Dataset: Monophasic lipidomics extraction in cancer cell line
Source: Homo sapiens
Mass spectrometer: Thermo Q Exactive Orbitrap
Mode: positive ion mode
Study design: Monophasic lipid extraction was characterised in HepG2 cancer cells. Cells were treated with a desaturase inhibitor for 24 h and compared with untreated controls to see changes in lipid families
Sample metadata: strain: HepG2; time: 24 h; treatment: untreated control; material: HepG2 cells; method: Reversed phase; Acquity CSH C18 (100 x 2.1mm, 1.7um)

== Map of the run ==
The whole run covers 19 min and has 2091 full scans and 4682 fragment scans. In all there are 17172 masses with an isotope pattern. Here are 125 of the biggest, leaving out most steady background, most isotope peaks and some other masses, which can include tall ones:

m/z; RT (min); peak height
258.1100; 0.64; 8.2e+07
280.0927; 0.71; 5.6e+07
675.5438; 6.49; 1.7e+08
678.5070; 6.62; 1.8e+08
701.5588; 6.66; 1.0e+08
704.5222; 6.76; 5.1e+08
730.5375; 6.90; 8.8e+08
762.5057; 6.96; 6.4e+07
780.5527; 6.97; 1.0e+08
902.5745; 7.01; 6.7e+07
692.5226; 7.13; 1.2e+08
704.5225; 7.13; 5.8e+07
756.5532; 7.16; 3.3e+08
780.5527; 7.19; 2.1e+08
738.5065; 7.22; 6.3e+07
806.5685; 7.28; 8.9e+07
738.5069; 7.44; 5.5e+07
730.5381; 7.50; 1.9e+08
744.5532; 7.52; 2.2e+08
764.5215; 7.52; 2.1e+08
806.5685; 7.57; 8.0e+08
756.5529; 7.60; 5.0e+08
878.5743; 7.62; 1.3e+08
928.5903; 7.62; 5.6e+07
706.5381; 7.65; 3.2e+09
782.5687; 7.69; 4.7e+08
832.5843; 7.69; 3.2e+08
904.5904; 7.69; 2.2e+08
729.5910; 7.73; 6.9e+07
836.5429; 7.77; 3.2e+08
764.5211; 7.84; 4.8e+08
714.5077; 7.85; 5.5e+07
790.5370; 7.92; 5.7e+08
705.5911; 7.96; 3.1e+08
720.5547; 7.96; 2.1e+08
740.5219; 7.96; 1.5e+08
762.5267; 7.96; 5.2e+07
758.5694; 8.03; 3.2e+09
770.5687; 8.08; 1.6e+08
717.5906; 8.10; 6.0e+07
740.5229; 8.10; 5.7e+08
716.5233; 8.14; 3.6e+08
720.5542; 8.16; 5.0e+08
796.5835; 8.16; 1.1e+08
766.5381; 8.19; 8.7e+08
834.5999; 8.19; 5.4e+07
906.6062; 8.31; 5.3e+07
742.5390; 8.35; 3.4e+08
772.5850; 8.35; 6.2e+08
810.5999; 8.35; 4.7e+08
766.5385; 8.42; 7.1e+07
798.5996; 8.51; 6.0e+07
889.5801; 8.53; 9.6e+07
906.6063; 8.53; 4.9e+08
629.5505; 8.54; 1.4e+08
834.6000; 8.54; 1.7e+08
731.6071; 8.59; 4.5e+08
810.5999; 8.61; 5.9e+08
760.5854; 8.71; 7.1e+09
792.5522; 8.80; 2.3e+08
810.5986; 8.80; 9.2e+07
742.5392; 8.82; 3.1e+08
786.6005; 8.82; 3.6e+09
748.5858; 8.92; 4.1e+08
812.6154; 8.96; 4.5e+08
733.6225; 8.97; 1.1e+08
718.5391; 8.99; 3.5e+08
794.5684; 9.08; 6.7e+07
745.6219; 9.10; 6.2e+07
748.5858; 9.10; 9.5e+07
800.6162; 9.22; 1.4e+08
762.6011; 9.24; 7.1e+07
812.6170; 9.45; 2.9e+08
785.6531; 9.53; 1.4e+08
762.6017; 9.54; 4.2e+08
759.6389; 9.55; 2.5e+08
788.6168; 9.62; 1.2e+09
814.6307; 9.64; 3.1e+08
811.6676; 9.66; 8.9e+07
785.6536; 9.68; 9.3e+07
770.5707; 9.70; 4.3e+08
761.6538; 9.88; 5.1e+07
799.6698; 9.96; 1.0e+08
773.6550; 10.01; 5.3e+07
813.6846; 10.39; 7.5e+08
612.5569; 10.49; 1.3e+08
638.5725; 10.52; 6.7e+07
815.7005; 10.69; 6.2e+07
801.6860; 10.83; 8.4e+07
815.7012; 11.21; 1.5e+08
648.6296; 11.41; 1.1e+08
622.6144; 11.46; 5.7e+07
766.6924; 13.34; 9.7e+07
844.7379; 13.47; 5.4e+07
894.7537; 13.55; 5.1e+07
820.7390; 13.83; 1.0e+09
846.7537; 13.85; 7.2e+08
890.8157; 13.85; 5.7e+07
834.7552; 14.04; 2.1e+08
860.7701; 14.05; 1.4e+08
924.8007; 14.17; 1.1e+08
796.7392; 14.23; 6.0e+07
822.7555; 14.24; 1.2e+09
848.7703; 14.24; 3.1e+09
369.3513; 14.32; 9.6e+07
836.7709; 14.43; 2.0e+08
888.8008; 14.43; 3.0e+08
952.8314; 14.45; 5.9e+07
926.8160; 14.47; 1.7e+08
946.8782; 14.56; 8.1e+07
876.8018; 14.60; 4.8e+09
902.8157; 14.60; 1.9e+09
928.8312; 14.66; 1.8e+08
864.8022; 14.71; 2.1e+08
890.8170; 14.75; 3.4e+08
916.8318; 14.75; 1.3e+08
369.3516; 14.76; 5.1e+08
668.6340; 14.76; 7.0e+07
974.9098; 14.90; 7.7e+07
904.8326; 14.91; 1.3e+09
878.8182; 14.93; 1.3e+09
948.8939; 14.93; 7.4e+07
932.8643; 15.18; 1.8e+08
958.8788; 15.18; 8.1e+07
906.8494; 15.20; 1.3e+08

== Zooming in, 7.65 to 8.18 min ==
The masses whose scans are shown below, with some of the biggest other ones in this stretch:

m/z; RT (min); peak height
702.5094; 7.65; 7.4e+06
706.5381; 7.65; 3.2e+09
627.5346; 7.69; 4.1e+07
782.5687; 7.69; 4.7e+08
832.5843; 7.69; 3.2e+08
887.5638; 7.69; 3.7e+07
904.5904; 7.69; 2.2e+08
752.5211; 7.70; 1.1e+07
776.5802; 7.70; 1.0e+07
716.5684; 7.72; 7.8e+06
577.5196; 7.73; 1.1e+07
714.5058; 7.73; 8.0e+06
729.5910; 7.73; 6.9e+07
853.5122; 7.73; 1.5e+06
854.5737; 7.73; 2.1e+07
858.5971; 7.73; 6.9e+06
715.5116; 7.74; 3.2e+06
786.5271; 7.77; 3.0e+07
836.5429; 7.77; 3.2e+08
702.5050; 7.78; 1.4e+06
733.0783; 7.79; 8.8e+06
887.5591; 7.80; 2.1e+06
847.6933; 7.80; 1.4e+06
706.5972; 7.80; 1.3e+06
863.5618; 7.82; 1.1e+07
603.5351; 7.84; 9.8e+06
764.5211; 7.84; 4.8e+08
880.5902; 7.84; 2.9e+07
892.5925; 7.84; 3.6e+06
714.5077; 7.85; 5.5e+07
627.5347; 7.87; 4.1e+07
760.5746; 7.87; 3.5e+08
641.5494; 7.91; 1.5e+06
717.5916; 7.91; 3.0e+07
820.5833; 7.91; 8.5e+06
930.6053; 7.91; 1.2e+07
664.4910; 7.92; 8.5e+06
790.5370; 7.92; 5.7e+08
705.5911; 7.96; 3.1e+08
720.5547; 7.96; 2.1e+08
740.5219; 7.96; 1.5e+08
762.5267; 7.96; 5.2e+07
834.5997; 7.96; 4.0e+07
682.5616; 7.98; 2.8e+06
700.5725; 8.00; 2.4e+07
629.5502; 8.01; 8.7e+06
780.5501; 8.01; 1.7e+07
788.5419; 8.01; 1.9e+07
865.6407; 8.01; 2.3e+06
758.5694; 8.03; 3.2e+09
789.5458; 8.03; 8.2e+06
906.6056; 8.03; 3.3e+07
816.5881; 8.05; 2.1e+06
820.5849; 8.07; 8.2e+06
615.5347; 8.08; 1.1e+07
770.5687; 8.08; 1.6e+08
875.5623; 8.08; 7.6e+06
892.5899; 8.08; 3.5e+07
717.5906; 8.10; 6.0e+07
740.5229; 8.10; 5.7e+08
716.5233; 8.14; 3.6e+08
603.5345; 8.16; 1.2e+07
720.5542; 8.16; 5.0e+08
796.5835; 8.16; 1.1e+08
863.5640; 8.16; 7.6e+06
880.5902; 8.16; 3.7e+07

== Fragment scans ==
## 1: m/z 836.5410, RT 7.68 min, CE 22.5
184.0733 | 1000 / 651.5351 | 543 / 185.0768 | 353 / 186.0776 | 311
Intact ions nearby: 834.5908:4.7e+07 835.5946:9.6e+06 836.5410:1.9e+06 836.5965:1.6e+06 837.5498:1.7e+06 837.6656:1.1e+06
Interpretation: Lipid: PS 40:6 (C46H78NO10P, [M+H]+). Only the total of carbons and double bonds is known.

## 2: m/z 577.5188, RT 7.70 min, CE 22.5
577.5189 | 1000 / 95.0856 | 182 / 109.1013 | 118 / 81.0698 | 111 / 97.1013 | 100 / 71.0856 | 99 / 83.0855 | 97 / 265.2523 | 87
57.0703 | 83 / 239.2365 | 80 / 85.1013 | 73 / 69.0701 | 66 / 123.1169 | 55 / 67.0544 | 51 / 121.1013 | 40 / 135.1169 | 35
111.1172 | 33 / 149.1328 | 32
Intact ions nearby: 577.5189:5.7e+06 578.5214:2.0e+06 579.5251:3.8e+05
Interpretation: Ion formula C37H69O4+; adduct and structure open. Confidence 1.00.
Peaks:
  57.0703 C4H9+
  67.0544 C5H7+
  69.0701 C5H9+
  71.0856 C5H11+
  81.0698 C6H9+
  83.0855 C6H11+
  85.1013 C6H13+
  95.0856 C7H11+
  97.1013 C7H13+
  109.1013 C8H13+
  111.1172 C8H15+
  121.1013 C9H13+
  123.1169 C9H15+
  135.1169 C10H15+
  149.1328 C11H17+
  239.2365 C16H31O+
  265.2523 C18H33O+
  577.5189 precursor

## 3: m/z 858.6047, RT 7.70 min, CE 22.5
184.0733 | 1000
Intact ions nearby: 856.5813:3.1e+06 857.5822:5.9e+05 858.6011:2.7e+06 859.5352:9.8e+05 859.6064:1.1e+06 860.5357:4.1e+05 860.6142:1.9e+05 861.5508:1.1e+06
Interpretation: [M+H]+ of PC 42:8, C50H84NO8P. Confidence 0.94.
Peaks:
  184.0733 C5H15NO4P+

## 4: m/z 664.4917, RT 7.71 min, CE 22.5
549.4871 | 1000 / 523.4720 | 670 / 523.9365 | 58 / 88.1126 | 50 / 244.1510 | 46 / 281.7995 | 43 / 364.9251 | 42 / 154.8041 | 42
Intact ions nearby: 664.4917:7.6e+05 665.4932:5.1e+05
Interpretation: Level 3: PE 30:0 | C35H70NO8P | [M+H]+. Sum composition; the individual chains are not resolved.
Peaks:
  88.1126 C5H14N+
  523.4720 C33H63O4+ (C2H8NO4P lost)

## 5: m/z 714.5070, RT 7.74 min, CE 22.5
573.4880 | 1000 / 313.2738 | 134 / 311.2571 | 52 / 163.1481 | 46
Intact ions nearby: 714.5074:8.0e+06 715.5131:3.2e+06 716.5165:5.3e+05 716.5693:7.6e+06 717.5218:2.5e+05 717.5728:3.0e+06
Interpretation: phosphatidylethanolamine; PE 34:3; C39H72NO8P; [M+H]+.
Peaks:
  163.1481 C12H19+
  311.2571 C19H35O3+
  313.2738 C19H37O3+
  573.4880 C37H65O4+ (C2H8NO4P lost)

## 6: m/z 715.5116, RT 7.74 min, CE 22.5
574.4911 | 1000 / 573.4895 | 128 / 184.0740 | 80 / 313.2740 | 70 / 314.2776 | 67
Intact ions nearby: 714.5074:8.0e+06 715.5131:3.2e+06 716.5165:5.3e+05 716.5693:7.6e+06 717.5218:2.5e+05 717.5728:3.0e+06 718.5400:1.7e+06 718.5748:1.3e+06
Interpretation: Ion formula C39H73NO8P+; adduct and structure open. The selected precursor is its M+1 isotope peak.

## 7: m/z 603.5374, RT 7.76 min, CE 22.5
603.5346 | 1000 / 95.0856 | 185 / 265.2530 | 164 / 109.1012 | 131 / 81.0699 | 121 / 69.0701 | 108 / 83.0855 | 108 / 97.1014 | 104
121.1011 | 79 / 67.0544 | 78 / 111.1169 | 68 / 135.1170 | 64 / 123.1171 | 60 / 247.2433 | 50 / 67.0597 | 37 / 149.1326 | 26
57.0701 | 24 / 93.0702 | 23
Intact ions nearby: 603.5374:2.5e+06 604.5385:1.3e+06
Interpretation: Ion formula C39H71O4+; adduct and structure open. Confidence 1.00.
Peaks:
  57.0701 C4H9+
  67.0544 C5H7+
  69.0701 C5H9+
  81.0699 C6H9+
  83.0855 C6H11+
  93.0702 C7H9+
  95.0856 C7H11+
  97.1014 C7H13+
  109.1012 C8H13+
  111.1169 C8H15+
  121.1011 C9H13+
  123.1171 C9H15+
  135.1170 C10H15+
  149.1326 C11H17+
  247.2433 C18H31+
  265.2530 C18H33O+
  603.5346 precursor

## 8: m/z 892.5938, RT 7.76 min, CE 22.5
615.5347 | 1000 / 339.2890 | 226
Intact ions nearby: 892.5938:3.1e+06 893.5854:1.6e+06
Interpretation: PI 37:3, C46H83O13P, [M+NH4]+; phosphatidylinositol by its class-specific fragments. Sum composition; the individual chains are not resolved.
Peaks:
  339.2890 C21H39O3+
  615.5347 C40H71O4+

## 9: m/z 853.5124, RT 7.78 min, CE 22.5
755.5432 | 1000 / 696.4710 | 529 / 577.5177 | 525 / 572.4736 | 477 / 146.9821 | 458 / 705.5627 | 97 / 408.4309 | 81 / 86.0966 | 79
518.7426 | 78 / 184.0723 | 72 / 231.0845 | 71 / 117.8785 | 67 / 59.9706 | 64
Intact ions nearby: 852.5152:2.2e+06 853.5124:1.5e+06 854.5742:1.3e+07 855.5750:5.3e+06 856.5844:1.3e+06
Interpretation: Best ion formula, uncertain: C48H79KO8P+. This ion alone may not settle the call. Confidence 0.73.
Peaks:
  577.5177 C37H69O4+

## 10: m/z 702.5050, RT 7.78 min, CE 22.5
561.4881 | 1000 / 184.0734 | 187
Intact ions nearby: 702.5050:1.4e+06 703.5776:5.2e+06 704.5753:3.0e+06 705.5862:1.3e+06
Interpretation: Ion formula C38H73NO8P+; adduct and structure open. Confidence 1.00. Likely class: Glycerophospholipids.
Peaks:
  184.0734 C5H15NO4P+
  561.4881 C36H65O4+ (C2H8NO4P lost)

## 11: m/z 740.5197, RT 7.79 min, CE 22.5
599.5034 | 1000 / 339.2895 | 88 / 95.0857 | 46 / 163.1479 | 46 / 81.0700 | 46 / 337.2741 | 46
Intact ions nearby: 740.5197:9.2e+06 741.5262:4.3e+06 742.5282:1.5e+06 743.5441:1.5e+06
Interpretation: phosphatidylethanolamine; PE 36:4; C41H74NO8P; [M+H]+. Only the total of carbons and double bonds is known.
Peaks:
  81.0700 C6H9+
  95.0857 C7H11+
  163.1479 C12H19+
  337.2741 C21H37O3+
  339.2895 C21H39O3+
  599.5034 C39H67O4+ (C2H8NO4P lost)

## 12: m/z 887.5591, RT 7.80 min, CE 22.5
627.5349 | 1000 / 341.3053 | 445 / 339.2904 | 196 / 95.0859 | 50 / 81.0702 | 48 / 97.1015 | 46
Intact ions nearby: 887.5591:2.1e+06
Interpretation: Likely formula C47H83O13P ([M+H]+, ion C47H84O13P+). Confidence 0.92. Likely class: Glycerophospholipids.
Peaks:
  81.0702 C6H9+
  95.0859 C7H11+
  97.1015 C7H13+
  339.2904 C21H39O3+
  341.3053 C21H41O3+
  627.5349 C41H71O4+

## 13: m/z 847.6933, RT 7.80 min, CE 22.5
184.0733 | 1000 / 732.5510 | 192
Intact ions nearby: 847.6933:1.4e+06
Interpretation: Probably PC 39:1, C47H92NO8P, as [M+NH4]+. Confidence 0.72.
Peaks:
  184.0733 C5H15NO4P+
  732.5510 C40H79NO8P+ (C7H17N lost)

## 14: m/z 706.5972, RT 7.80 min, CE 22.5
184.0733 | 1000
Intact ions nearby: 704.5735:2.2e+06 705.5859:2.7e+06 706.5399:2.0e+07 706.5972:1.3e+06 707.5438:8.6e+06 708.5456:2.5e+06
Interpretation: Ion formula C39H82N2O6P+; adduct and structure open. The selected precursor is its M+1 isotope peak. Confidence 0.92. The spectrum may be mixed.

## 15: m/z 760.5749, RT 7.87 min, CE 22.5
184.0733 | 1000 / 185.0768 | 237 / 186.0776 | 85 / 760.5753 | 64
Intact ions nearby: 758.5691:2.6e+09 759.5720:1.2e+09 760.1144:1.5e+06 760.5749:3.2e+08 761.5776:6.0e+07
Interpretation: Probably PC 34:2, C42H80NO8P, as [M+H]+. The selected precursor is its M+2 isotope peak. Confidence 0.82.

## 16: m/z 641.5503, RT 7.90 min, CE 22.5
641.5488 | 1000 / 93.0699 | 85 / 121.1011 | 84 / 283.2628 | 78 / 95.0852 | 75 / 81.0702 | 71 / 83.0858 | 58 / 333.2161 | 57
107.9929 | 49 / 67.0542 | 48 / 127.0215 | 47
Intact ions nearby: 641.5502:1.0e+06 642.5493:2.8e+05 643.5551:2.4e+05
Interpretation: Best ion formula, uncertain: C42H73O4+. Confidence 0.73.
Peaks:
  67.0542 C5H7+
  81.0702 C6H9+
  83.0858 C6H11+
  93.0699 C7H9+
  95.0852 C7H11+
  121.1011 C9H13+
  283.2628 C18H35O2+
  641.5488 precursor

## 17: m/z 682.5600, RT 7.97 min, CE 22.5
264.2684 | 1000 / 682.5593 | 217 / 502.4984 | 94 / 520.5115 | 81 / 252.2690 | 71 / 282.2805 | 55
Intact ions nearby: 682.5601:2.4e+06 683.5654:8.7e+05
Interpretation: Probably HexCer 34:1;O2, C40H77NO8, as [M+H-H2O]+. Confidence 0.81.
Peaks:
  252.2690 C17H34N+
  264.2684 C18H34N+
  282.2805 C18H36NO+
  502.4984 C34H64NO+ (C6H12O6 lost)
  520.5115 C34H66NO2+ (C6H10O5 lost)
  682.5593 precursor

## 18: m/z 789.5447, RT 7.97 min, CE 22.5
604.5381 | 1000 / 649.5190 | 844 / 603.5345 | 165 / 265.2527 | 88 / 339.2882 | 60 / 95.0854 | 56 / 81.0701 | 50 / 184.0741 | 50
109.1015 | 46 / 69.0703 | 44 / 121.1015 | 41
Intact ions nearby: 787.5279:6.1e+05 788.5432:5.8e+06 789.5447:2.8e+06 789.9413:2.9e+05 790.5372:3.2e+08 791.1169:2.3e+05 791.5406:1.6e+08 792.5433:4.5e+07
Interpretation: Best ion formula, uncertain: C42H79NO10P+. The selected precursor is its M+1 isotope peak. Confidence 0.77.

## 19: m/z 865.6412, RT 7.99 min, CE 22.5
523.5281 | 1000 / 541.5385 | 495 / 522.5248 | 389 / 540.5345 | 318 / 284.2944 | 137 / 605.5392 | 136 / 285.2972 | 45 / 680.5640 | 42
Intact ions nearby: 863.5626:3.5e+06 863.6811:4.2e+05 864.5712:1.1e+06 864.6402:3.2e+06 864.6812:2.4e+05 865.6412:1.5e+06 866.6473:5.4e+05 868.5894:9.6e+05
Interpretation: Ion formula C46H90NO13+; adduct and structure open. The selected precursor is its M+1 isotope peak.

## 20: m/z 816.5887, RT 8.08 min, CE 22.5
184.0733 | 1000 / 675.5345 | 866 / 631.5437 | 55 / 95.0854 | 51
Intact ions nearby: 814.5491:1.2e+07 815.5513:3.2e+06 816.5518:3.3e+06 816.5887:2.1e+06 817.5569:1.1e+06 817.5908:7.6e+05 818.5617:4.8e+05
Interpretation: Best ion formula, uncertain: C48H83NO7P+. This ion alone may not settle the call. Confidence 0.69. The spectrum may be mixed.
Peaks:
  95.0854 C7H11+
  184.0733 C5H15NO4P+

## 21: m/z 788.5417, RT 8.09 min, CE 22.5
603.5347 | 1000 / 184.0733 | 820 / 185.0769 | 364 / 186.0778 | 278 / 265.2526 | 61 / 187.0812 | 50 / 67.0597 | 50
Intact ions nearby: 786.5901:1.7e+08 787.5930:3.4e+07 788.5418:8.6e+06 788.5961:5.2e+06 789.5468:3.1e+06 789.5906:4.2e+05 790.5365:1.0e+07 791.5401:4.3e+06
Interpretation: PS 36:2, C42H78NO10P, [M+H]+; phosphatidylserine by its class-specific fragments. Sum composition; the individual chains are not resolved.
Peaks:
  265.2526 C18H33O+
  603.5347 C39H71O4+ (C3H8NO6P lost)

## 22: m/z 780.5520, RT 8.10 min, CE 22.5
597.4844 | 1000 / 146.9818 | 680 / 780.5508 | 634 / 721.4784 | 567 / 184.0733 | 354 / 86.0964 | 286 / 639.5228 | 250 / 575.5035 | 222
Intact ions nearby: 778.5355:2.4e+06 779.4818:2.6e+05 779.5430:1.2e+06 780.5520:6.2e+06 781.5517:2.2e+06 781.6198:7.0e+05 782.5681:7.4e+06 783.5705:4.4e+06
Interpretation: Likely formula C42H80NO8P ([M+Na]+, ion C42H80NNaO8P+). Confidence 0.97.
Peaks:
  86.0964 C5H12N+
  146.9818 C2H5NaO4P+
  721.4784 C39H71NaO8P+ (C3H9N lost)
  780.5508 precursor

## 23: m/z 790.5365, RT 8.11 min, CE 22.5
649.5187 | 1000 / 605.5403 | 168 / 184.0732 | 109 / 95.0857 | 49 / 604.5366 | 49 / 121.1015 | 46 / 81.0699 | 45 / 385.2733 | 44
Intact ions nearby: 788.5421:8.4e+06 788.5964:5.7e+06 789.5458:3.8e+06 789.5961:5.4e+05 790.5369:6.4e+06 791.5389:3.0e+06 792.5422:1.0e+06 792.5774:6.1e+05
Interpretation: Ion formula C45H77NO8P+; adduct and structure open. Confidence 1.00. Likely class: Glycerophospholipids.
Peaks:
  81.0699 C6H9+
  95.0857 C7H11+
  121.1015 C9H13+
  184.0732 C5H15NO4P+
  649.5187 C43H69O4+ (C2H8NO4P lost)

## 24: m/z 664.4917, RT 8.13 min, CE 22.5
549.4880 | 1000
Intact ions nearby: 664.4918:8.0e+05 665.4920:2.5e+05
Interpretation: Ion formula C35H71NO8P+; adduct and structure open. Confidence 1.00. Likely class: Glycerophospholipids.

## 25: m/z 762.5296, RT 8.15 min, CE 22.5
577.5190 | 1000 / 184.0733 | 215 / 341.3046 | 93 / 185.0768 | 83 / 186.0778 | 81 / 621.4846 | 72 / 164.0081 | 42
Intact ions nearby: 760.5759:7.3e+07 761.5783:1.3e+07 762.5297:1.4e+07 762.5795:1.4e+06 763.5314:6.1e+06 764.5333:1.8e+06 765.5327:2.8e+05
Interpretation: Lipid: PS 34:1 (C40H76NO10P, [M+H]+). Only the total of carbons and double bonds is known.
Peaks:
  341.3046 C21H41O3+
  577.5190 C37H69O4+ (C3H8NO6P lost)
  621.4846 C34H70O7P+ (C6H7NO3 lost)

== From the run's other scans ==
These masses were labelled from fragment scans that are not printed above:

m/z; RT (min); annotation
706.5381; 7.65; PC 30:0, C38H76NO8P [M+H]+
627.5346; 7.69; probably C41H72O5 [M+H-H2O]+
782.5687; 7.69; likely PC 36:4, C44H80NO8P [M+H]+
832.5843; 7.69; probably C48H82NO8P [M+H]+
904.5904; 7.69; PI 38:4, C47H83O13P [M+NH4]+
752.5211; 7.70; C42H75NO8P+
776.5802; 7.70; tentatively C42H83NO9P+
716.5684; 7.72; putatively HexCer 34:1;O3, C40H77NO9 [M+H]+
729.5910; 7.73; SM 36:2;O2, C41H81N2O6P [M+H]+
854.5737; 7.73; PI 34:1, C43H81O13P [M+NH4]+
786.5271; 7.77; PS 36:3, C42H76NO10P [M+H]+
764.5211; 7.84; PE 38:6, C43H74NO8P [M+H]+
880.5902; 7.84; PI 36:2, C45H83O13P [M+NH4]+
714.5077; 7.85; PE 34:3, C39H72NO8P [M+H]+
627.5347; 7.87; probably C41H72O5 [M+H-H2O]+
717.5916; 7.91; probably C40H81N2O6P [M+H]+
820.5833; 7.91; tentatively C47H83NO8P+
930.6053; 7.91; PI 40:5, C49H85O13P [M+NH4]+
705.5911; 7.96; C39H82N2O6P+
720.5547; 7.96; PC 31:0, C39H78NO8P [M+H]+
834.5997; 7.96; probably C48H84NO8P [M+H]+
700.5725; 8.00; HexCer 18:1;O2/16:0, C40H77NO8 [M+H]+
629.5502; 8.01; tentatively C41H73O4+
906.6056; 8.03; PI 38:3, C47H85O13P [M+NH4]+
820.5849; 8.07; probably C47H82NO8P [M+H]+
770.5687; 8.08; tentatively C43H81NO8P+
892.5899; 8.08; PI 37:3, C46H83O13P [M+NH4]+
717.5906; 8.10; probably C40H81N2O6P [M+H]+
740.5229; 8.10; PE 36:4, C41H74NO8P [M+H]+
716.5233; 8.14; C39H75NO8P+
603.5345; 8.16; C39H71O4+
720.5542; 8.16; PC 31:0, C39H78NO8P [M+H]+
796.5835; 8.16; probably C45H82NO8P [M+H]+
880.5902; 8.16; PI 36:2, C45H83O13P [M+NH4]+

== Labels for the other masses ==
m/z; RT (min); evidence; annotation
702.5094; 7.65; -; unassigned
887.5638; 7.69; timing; probably [M+H]+ of the molecule that gives 904.5904 (PI 38:4)
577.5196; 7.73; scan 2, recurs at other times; C37H69O4+ (perhaps background, or a peak's tail)
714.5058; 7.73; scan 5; PE 34:3, C39H72NO8P [M+H]+
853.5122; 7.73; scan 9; tentatively C48H79KO8P+
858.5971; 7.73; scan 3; PC 42:8, C50H84NO8P [M+H]+
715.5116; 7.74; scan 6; perhaps an isotope peak of C39H73NO8P+
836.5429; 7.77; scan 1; PS 40:6, C46H78NO10P [M+H]+
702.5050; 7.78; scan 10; C38H73NO8P+
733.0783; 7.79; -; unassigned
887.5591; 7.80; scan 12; probably C47H83O13P [M+H]+
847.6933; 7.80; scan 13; likely PC 39:1, C47H92NO8P [M+NH4]+
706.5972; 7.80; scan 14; perhaps an isotope peak of C39H82N2O6P+
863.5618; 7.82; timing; probably [M+H]+ of the molecule that gives 880.5902 (PI 36:2)
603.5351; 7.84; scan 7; C39H71O4+
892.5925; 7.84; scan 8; PI 37:3, C46H83O13P [M+NH4]+
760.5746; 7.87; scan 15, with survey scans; probably an isotope peak of 758.5688
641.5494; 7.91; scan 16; tentatively C42H73O4+
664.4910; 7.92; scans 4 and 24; PE 30:0, C35H70NO8P [M+H]+
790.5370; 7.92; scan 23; C45H77NO8P+
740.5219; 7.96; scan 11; PE 36:4, C41H74NO8P [M+H]+
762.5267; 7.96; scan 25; PS 34:1, C40H76NO10P [M+H]+
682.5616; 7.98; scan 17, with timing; probably [M+H-H2O]+ of the molecule that gives 700.5725 (HexCer 18:1;O2/16:0)
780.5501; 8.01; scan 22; probably C42H80NO8P [M+Na]+
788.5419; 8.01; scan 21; PS 36:2, C42H78NO10P [M+H]+
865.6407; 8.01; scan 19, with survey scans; probably an isotope peak of 864.6412
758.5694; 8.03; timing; probably [M+H]+ of the molecule that gives 780.5501 (C42H80NO8P)
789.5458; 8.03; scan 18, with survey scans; probably an isotope peak of 788.5419
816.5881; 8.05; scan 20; tentatively C48H83NO7P+ (the spectrum may be mixed)
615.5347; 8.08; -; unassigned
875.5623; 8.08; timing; probably [M+H]+ of the molecule that gives 892.5899 (PI 37:3)
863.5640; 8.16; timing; probably [M+H]+ of the molecule that gives 880.5902 (PI 36:2)

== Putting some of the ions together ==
- At 7.69 min, 2 masses probably come from one molecule, PI 38:4 (C47H83O13P): 904.5904 [M+NH4]+ and 887.5638 [M+H]+.
- At 7.84 min, 2 masses probably come from one molecule, PI 36:2 (C45H83O13P): 880.5902 [M+NH4]+ and 863.5618 [M+H]+.
- At 8.00 min, 2 masses probably come from one molecule, HexCer 18:1;O2/16:0 (C40H77NO8): 700.5725 [M+H]+ and 682.5616 [M+H-H2O]+.
- At 8.01 min, 2 masses probably come from one molecule, C42H80NO8P: 780.5501 [M+Na]+ and 758.5694 [M+H]+.
- At 8.08 min, 2 masses probably come from one molecule, PI 37:3 (C46H83O13P): 892.5899 [M+NH4]+ and 875.5623 [M+H]+.
- At 8.16 min, 2 masses probably come from one molecule, PI 36:2 (C45H83O13P): 880.5902 [M+NH4]+ and 863.5640 [M+H]+.